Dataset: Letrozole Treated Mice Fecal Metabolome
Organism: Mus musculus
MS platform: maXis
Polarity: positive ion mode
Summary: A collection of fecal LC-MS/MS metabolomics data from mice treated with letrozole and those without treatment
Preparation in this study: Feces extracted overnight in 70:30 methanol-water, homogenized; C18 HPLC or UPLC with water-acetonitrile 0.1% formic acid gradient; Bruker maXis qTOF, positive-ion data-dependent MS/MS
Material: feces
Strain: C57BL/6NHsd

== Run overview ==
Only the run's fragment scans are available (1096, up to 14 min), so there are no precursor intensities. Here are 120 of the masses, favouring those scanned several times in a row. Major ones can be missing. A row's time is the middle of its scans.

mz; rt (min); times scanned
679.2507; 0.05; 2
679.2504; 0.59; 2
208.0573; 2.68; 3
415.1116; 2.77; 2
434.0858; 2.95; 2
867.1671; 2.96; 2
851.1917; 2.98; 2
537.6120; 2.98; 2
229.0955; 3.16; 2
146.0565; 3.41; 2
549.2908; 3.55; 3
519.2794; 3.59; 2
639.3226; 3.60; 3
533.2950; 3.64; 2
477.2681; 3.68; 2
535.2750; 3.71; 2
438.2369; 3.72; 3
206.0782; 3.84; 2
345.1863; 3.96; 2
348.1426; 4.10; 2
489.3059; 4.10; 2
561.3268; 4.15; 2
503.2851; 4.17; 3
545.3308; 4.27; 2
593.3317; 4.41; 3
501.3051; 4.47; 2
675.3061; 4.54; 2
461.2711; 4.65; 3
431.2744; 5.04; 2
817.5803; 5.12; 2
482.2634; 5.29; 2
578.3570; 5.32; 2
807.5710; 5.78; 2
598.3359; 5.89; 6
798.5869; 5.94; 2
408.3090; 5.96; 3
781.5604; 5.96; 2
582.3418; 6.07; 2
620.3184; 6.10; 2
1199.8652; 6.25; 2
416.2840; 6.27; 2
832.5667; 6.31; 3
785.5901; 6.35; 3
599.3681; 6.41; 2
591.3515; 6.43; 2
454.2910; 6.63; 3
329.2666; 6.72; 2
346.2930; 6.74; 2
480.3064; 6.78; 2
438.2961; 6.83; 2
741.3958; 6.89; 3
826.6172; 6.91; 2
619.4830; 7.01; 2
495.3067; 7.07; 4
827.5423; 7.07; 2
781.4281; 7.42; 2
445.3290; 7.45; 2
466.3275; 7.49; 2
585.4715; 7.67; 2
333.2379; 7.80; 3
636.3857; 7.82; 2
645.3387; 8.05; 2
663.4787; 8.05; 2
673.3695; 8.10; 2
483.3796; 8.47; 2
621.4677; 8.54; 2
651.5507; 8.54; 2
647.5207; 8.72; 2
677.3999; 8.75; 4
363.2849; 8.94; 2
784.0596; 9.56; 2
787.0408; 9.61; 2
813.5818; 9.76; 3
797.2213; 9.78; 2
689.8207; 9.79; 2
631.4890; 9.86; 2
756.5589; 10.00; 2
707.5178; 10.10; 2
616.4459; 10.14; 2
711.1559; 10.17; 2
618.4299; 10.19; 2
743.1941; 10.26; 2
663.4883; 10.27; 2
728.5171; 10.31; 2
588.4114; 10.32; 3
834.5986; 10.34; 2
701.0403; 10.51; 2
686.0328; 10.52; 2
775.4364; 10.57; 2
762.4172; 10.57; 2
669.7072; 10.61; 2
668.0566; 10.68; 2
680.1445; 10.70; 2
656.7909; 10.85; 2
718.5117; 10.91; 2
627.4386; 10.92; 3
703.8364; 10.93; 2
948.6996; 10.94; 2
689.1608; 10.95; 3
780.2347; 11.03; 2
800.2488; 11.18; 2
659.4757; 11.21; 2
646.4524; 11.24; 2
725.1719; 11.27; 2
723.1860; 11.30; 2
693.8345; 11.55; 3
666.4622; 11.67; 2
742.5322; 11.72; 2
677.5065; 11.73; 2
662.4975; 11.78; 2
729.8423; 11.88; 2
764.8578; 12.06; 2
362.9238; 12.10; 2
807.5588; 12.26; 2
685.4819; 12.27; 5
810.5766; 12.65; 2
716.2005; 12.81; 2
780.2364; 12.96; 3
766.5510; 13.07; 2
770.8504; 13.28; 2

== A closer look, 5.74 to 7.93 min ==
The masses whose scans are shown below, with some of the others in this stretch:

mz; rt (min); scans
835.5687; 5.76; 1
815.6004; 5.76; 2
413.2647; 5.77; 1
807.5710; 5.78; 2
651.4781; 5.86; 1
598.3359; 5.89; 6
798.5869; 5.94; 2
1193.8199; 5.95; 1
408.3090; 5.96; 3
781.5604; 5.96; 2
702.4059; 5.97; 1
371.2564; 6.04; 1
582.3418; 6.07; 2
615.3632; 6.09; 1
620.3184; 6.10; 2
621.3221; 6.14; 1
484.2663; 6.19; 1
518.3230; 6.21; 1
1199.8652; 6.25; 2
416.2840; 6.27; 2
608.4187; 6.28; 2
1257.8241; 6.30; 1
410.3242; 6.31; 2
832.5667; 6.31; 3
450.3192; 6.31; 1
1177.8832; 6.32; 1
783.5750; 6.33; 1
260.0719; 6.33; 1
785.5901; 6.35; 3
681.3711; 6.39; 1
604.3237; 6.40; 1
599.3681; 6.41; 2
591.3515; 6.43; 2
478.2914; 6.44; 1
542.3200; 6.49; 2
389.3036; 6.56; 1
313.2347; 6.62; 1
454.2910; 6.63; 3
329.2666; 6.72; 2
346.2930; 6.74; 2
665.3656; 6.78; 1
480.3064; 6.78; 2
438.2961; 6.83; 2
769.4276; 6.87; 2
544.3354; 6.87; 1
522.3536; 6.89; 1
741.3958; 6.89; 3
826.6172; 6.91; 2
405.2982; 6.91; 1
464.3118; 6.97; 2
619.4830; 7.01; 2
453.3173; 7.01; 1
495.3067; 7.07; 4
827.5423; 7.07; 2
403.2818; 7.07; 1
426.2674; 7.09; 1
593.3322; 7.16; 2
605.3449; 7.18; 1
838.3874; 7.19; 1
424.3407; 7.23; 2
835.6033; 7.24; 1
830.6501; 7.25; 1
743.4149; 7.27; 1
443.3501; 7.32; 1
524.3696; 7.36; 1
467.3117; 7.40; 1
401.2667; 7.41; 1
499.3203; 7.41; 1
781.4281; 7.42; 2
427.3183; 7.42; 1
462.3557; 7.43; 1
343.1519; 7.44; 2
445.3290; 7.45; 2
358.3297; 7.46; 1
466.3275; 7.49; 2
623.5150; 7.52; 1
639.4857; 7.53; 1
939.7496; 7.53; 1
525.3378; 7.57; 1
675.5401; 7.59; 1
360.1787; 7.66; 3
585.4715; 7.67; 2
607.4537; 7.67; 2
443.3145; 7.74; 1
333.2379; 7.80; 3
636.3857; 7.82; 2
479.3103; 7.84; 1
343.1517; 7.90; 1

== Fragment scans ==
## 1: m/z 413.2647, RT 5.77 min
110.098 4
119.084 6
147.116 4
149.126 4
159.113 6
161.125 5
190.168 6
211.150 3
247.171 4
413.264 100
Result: Best ion formula, uncertain: C24H38NaO4+.

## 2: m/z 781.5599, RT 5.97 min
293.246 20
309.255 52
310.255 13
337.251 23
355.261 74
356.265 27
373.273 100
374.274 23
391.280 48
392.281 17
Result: Composition C48H77O8+; not identified further. Class: Steroids and steroid derivatives.
Peaks: 391.280 = C24H39O4+ | 355.261 = C24H35O2+ | 309.255 = C23H33+ | 293.246 = C19H33O2+

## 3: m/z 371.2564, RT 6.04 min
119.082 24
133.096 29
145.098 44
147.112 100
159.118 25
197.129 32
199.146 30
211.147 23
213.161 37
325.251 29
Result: Composition C24H35O3+; not identified further. This scan alone may not settle the call. Some main peaks are unassigned, so the spectrum may be mixed.

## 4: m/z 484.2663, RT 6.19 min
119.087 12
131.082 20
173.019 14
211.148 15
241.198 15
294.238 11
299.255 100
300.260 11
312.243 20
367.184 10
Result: Tentatively the lipid LPS 15:0 (C21H42NO9P, [M+H]+).
Peaks: 367.184 = C16H32O7P+ | 299.255 = C18H35O3+ | 294.238 = C18H32NO2+ | 173.019 = C3H10O6P+

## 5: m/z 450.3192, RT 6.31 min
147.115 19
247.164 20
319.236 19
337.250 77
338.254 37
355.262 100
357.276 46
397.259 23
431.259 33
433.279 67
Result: Ion C26H44NO5+, likely [M+NH4]+ of C26H40O5; structure open.

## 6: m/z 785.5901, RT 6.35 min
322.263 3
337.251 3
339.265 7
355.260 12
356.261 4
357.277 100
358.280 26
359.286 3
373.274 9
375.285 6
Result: Composition C48H81O8+; not identified further. Class: Steroids and steroid derivatives.
Peaks: 375.285 = C24H39O3+ | 357.277 = C24H37O2+ | 355.260 = C24H35O2+ | 339.265 = C24H35O+

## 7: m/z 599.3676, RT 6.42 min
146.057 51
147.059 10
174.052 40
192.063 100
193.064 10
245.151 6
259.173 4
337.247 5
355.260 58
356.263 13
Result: Ion C34H51N2O7+, likely [M+NH4]+ of C34H47NO7; structure open. Class: Steroids and steroid derivatives.
Peaks: 355.260 = C24H35O2+ | 245.151 = C16H21O2+ | 192.063 = C10H10NO3+ | 174.052 = C10H8NO2+
Candidates for C34H47NO7 [M+NH4]+, with the chance of each: CC(CCC(=O)O)C1CCC2C3C(O)CC4CC(OC(=O)CC5C(=O)Nc6ccccc65)CCC4(C)C3CC(O)C12C (in silico) 0.15 | not listed 0.85

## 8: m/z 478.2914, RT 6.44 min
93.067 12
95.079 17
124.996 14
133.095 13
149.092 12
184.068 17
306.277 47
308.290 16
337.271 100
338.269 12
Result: Composition C23H45NO7P+; not identified further. Class: Glycerophospholipids.
Peaks: 337.271 = C21H37O3+ | 308.290 = C20H38NO+ | 306.277 = C20H36NO+

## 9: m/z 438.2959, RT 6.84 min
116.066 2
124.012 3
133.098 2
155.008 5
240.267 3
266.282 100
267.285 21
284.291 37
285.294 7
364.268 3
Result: Ion C21H45NO6P+, likely [M+H]+ of C21H44NO6P; structure open. Class: Glycerophospholipids.
Peaks: 284.291 = C18H38NO+ | 266.282 = C18H36N+ | 155.008 = C3H8O5P+

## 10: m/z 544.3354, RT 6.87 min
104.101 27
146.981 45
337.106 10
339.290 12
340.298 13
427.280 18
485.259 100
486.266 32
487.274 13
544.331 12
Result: Tentatively the lipid LPC 18:1 (C26H52NO7P, [M+Na]+).
Peaks: 544.331 = precursor | 487.274 = C23H45NaO7P+ (loss of C3H7N) | 485.259 = C23H43NaO7P+ (loss of C3H9N) | 340.298 = C24H38N+ | 339.290 = C24H37N+• | 146.981 = C2H5NaO4P+

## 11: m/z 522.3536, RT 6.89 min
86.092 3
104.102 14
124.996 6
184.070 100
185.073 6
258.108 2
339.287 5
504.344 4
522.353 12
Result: Appears at about the same time as scan 10, and together they fit one molecule, C26H52NO7P, as [M+Na]+ there and [M+H]+ here. That would make the ion C26H53NO7P+.
Peaks: 522.353 = precursor | 339.287 = C21H39O3+ | 184.070 = C5H15NO4P+

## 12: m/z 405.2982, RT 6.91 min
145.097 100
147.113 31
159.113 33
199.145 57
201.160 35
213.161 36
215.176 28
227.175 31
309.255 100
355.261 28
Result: [M+H]+ of methyl (3alpha)-3-hydroxy-12-oxocholan-24-oate (C25H40O4); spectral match. COC(=O)CCC(C)C1CCC2C3CCC4CC(O)CCC4(C)C3CC(=O)C12C. Belongs to Lipids and lipid-like molecules / Steroids and steroid derivatives.
Peaks: 355.261 = C24H35O2+ | 309.255 = C23H33+ | 227.175 = C17H23+ | 215.176 = C16H23+ | 213.161 = C16H21+ | 201.160 = C15H21+ | 199.145 = C15H19+

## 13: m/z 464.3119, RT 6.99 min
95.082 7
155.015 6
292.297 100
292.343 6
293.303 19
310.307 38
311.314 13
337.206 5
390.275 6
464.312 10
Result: Ion C23H47NO6P+, likely [M+H]+ of C23H46NO6P; structure open. Class: Glycerophospholipids.
Peaks: 464.312 = precursor | 390.275 = C20H41NO4P+ (loss of C3H6O2) | 310.307 = C20H40NO+ | 292.297 = C20H38N+
Candidates for C23H46NO6P [M+H]+, with the chance of each: CCCCCC=CCC=CCCCCCCCCNCCOP(=O)(O)OCC(O)CO (in silico) 0.14 | not listed 0.86

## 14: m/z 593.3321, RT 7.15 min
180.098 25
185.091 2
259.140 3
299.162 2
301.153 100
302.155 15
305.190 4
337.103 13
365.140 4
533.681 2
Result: Ion C33H45N4O6+, likely [M+H]+ of C33H44N4O6; structure open. Class: Tetrapyrroles and derivatives.
Peaks: 365.140 = C16H21N4O6+ | 337.103 = C20H17O5+ | 301.153 = C17H21N2O3+
Candidates for C33H44N4O6 [M+H]+, with the chance of each: Urobilinogen, CCC1=C(C)C(Cc2[nH]c(Cc3[nH]c(CC4NC(=O)C(C)=C4CC)c(C)c3CCC(=O)O)c(CCC(=O)O)c2C)NC1=O 0.45 | not listed 0.55

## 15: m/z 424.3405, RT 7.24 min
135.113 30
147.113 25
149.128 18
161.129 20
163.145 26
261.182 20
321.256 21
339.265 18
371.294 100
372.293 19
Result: Best ion formula, uncertain: C25H46NO4+. This ion alone may not settle the call. Some main peaks are unassigned, so the spectrum may be mixed.

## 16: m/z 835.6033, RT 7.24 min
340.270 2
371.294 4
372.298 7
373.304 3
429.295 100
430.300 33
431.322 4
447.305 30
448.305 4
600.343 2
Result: Best ion formula, uncertain: C50H84NaO8+. Class: Steroids and steroid derivatives.

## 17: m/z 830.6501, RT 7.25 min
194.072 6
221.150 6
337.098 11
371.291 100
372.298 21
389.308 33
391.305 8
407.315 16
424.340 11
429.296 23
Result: Best ion formula, uncertain: C50H88NO8+. This ion alone may not settle the call.
Peaks: 429.296 = C27H41O4+ | 424.340 = C25H46NO4+ | 407.315 = C28H41NO+• | 372.298 = C25H40O2+• | 371.291 = C25H39O2+ | 221.150 = C14H21O2+

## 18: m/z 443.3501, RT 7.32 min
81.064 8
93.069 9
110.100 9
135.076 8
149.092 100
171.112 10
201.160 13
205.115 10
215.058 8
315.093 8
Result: Best ion formula, uncertain: C29H47O3+. Some main peaks are unassigned, so the spectrum may be mixed.

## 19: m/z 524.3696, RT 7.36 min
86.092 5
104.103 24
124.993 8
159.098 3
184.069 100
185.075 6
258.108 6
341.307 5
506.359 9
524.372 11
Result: Composition C26H55NO7P+; not identified further. This scan alone may not settle the call.

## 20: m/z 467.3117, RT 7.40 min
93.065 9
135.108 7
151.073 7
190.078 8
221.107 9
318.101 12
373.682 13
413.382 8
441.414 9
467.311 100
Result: Best ion formula, uncertain: C28H44NaO4+. This ion alone may not settle the call.

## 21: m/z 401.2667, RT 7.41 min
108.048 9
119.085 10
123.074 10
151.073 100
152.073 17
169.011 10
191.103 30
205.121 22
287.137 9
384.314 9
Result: Composition C25H37O4+; not identified further. Some main peaks are unassigned, so the spectrum may be mixed.

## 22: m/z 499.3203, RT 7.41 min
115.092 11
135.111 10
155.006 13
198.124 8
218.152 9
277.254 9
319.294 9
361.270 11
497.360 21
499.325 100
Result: By mass alone: 135.111 C5H15N2O2+. No confident formula. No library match.

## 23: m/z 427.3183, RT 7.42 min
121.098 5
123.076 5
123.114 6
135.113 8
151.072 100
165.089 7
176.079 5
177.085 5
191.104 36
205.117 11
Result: Composition C28H43O3+; not identified further. This scan alone may not settle the call. Some main peaks are unassigned, so the spectrum may be mixed.

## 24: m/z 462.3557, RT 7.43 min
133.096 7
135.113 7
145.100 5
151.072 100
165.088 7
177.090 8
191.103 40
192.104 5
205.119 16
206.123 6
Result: Composition C28H48NO4+; not identified further. This scan alone may not settle the call. Some main peaks are unassigned, so the spectrum may be mixed.

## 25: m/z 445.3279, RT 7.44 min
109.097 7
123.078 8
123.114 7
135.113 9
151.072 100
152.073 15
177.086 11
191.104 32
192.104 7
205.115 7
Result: Best ion formula, uncertain: C28H45O4+. This scan alone may not settle the call. Some main peaks are unassigned, so the spectrum may be mixed.

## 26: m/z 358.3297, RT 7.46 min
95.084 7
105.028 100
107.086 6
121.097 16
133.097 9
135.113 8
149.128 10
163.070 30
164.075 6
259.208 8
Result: Best ion formula, uncertain: C21H44NO3+. Some main peaks are unassigned, so the spectrum may be mixed.

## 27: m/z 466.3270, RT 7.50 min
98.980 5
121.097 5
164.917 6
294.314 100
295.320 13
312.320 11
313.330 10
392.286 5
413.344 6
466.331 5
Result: Composition C23H49NO6P+; not identified further. This scan alone may not settle the call.

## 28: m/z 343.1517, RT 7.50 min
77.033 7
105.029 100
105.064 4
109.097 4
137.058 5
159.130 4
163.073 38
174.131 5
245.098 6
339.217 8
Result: Best ion formula, uncertain: C20H23O5+. Some main peaks are unassigned, so the spectrum may be mixed.

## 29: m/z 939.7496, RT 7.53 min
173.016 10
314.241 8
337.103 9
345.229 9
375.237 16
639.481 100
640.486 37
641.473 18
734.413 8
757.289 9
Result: Best ion formula, uncertain: C54H104N2O8P+.
Peaks: 641.473 = C36H68NO6P+• | 639.481 = C36H68N2O5P+ | 173.016 = C5H5N2O5+

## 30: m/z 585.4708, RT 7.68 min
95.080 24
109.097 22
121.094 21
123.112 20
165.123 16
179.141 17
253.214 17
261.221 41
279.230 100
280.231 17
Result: Composition C34H65O7+; not identified further.

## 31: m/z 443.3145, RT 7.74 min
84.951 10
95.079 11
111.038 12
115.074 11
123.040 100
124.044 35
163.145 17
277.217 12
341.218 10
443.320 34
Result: Ion C28H43O4+, likely [M+H]+ of C28H42O4; structure open. Some main peaks are unassigned, so the spectrum may be mixed.

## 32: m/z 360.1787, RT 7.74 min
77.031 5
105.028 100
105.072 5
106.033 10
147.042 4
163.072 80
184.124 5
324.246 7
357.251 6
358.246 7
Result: Best ion formula, uncertain: C20H26NO5+. This ion alone may not settle the call. Some main peaks are unassigned, so the spectrum may be mixed.

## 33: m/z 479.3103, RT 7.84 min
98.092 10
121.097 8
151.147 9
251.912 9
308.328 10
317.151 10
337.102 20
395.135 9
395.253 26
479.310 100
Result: By mass alone: 151.147 C11H19+. No confident formula. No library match.

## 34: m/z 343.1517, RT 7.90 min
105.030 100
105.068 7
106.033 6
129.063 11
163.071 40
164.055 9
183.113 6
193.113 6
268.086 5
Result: Composition C20H23O5+; not identified further. Some main peaks are unassigned, so the spectrum may be mixed.

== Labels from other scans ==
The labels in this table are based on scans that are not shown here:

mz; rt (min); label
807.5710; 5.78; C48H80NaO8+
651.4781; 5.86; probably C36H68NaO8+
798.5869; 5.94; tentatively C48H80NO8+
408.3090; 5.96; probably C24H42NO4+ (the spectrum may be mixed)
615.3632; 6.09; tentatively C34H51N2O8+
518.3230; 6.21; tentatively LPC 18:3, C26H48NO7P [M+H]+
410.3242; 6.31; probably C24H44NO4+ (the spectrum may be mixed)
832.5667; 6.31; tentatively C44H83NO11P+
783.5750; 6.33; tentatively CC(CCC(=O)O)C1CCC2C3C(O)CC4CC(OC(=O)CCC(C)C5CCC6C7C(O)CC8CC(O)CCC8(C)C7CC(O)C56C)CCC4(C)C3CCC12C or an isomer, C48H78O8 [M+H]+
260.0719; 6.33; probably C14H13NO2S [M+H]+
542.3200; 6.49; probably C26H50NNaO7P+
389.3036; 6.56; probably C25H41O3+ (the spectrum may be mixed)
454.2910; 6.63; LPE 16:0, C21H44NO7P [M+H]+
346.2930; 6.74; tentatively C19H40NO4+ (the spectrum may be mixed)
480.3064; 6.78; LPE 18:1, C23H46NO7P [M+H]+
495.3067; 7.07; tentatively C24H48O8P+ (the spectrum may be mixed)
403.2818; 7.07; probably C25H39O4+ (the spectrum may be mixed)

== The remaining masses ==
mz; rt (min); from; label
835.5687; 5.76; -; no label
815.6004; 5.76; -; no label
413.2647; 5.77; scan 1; tentatively C24H38NaO4+
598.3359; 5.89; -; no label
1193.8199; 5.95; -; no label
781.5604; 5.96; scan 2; C48H77O8+
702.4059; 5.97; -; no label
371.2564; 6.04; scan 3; probably C24H35O3+ (the spectrum may be mixed)
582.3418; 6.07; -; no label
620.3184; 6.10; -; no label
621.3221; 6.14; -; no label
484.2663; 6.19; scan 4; tentatively LPS 15:0, C21H42NO9P [M+H]+
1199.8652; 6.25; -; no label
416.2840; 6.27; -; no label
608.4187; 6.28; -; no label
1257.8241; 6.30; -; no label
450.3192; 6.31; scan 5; probably C26H40O5 [M+NH4]+
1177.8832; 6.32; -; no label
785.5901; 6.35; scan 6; C48H81O8+
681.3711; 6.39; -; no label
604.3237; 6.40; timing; probably [M+Na]+ of the molecule that gives 599.3681 (C34H47NO7)
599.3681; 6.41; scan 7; probably C34H47NO7 [M+NH4]+
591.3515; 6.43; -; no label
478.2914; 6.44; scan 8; C23H45NO7P+
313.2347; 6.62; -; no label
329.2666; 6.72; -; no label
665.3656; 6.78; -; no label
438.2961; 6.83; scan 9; probably C21H44NO6P [M+H]+
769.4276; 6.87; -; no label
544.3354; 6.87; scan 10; tentatively LPC 18:1, C26H52NO7P [M+Na]+
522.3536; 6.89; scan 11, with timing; probably [M+H]+ of the molecule that gives 544.3354 (tentatively LPC 18:1)
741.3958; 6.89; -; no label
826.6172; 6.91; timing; probably [2M+NH4]+ of the molecule that gives 405.2982 (C25H40O4)
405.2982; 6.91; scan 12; putatively methyl (3alpha)-3-hydroxy-12-oxocholan-24-oate, C25H40O4 [M+H]+
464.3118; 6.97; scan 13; probably C23H46NO6P [M+H]+
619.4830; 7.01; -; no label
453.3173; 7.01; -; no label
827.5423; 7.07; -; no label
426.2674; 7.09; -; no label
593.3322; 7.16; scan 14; probably C33H44N4O6 [M+H]+
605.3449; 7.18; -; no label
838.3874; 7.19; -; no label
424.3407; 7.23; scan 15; tentatively C25H46NO4+ (the spectrum may be mixed)
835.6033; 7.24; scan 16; tentatively C50H84NaO8+
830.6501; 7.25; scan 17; tentatively C50H88NO8+
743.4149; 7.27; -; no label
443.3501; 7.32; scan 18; tentatively C29H47O3+ (the spectrum may be mixed)
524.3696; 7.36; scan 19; probably C26H55NO7P+
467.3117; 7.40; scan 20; tentatively C28H44NaO4+
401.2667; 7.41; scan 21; probably C25H37O4+ (the spectrum may be mixed)
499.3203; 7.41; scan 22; no label
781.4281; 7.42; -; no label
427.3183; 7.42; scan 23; probably C28H43O3+ (the spectrum may be mixed)
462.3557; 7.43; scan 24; probably C28H48NO4+ (the spectrum may be mixed)
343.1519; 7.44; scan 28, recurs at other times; tentatively C20H23O5+ (the spectrum may be mixed) (perhaps background, or a peak's tail)
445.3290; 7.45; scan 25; tentatively C28H45O4+ (the spectrum may be mixed)
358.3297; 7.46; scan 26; tentatively C21H44NO3+ (the spectrum may be mixed)
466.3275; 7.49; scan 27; probably C23H49NO6P+
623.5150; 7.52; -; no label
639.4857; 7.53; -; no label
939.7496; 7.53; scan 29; tentatively C54H104N2O8P+
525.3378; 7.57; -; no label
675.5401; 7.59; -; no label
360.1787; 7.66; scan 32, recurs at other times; tentatively C20H26NO5+ (the spectrum may be mixed) (perhaps background, or a peak's tail)
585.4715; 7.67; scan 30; probably C34H65O7+
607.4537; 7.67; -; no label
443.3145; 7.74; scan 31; probably C28H42O4 [M+H]+ (the spectrum may be mixed)
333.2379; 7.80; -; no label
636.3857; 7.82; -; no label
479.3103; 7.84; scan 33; no label
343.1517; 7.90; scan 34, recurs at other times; probably C20H23O5+ (the spectrum may be mixed) (perhaps background, or a peak's tail)

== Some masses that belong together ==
- At 6.41 min, 2 masses probably come from one molecule, C34H47NO7: 599.3681 [M+NH4]+ and 604.3237 [M+Na]+.
- At 6.87 min, 2 masses probably come from one molecule, tentatively LPC 18:1 (C26H52NO7P): 544.3354 [M+Na]+ and 522.3536 [M+H]+.
- At 6.91 min, 2 masses probably come from one molecule, putatively methyl (3alpha)-3-hydroxy-12-oxocholan-24-oate (C25H40O4): 405.2982 [M+H]+ and 826.6172 [2M+NH4]+.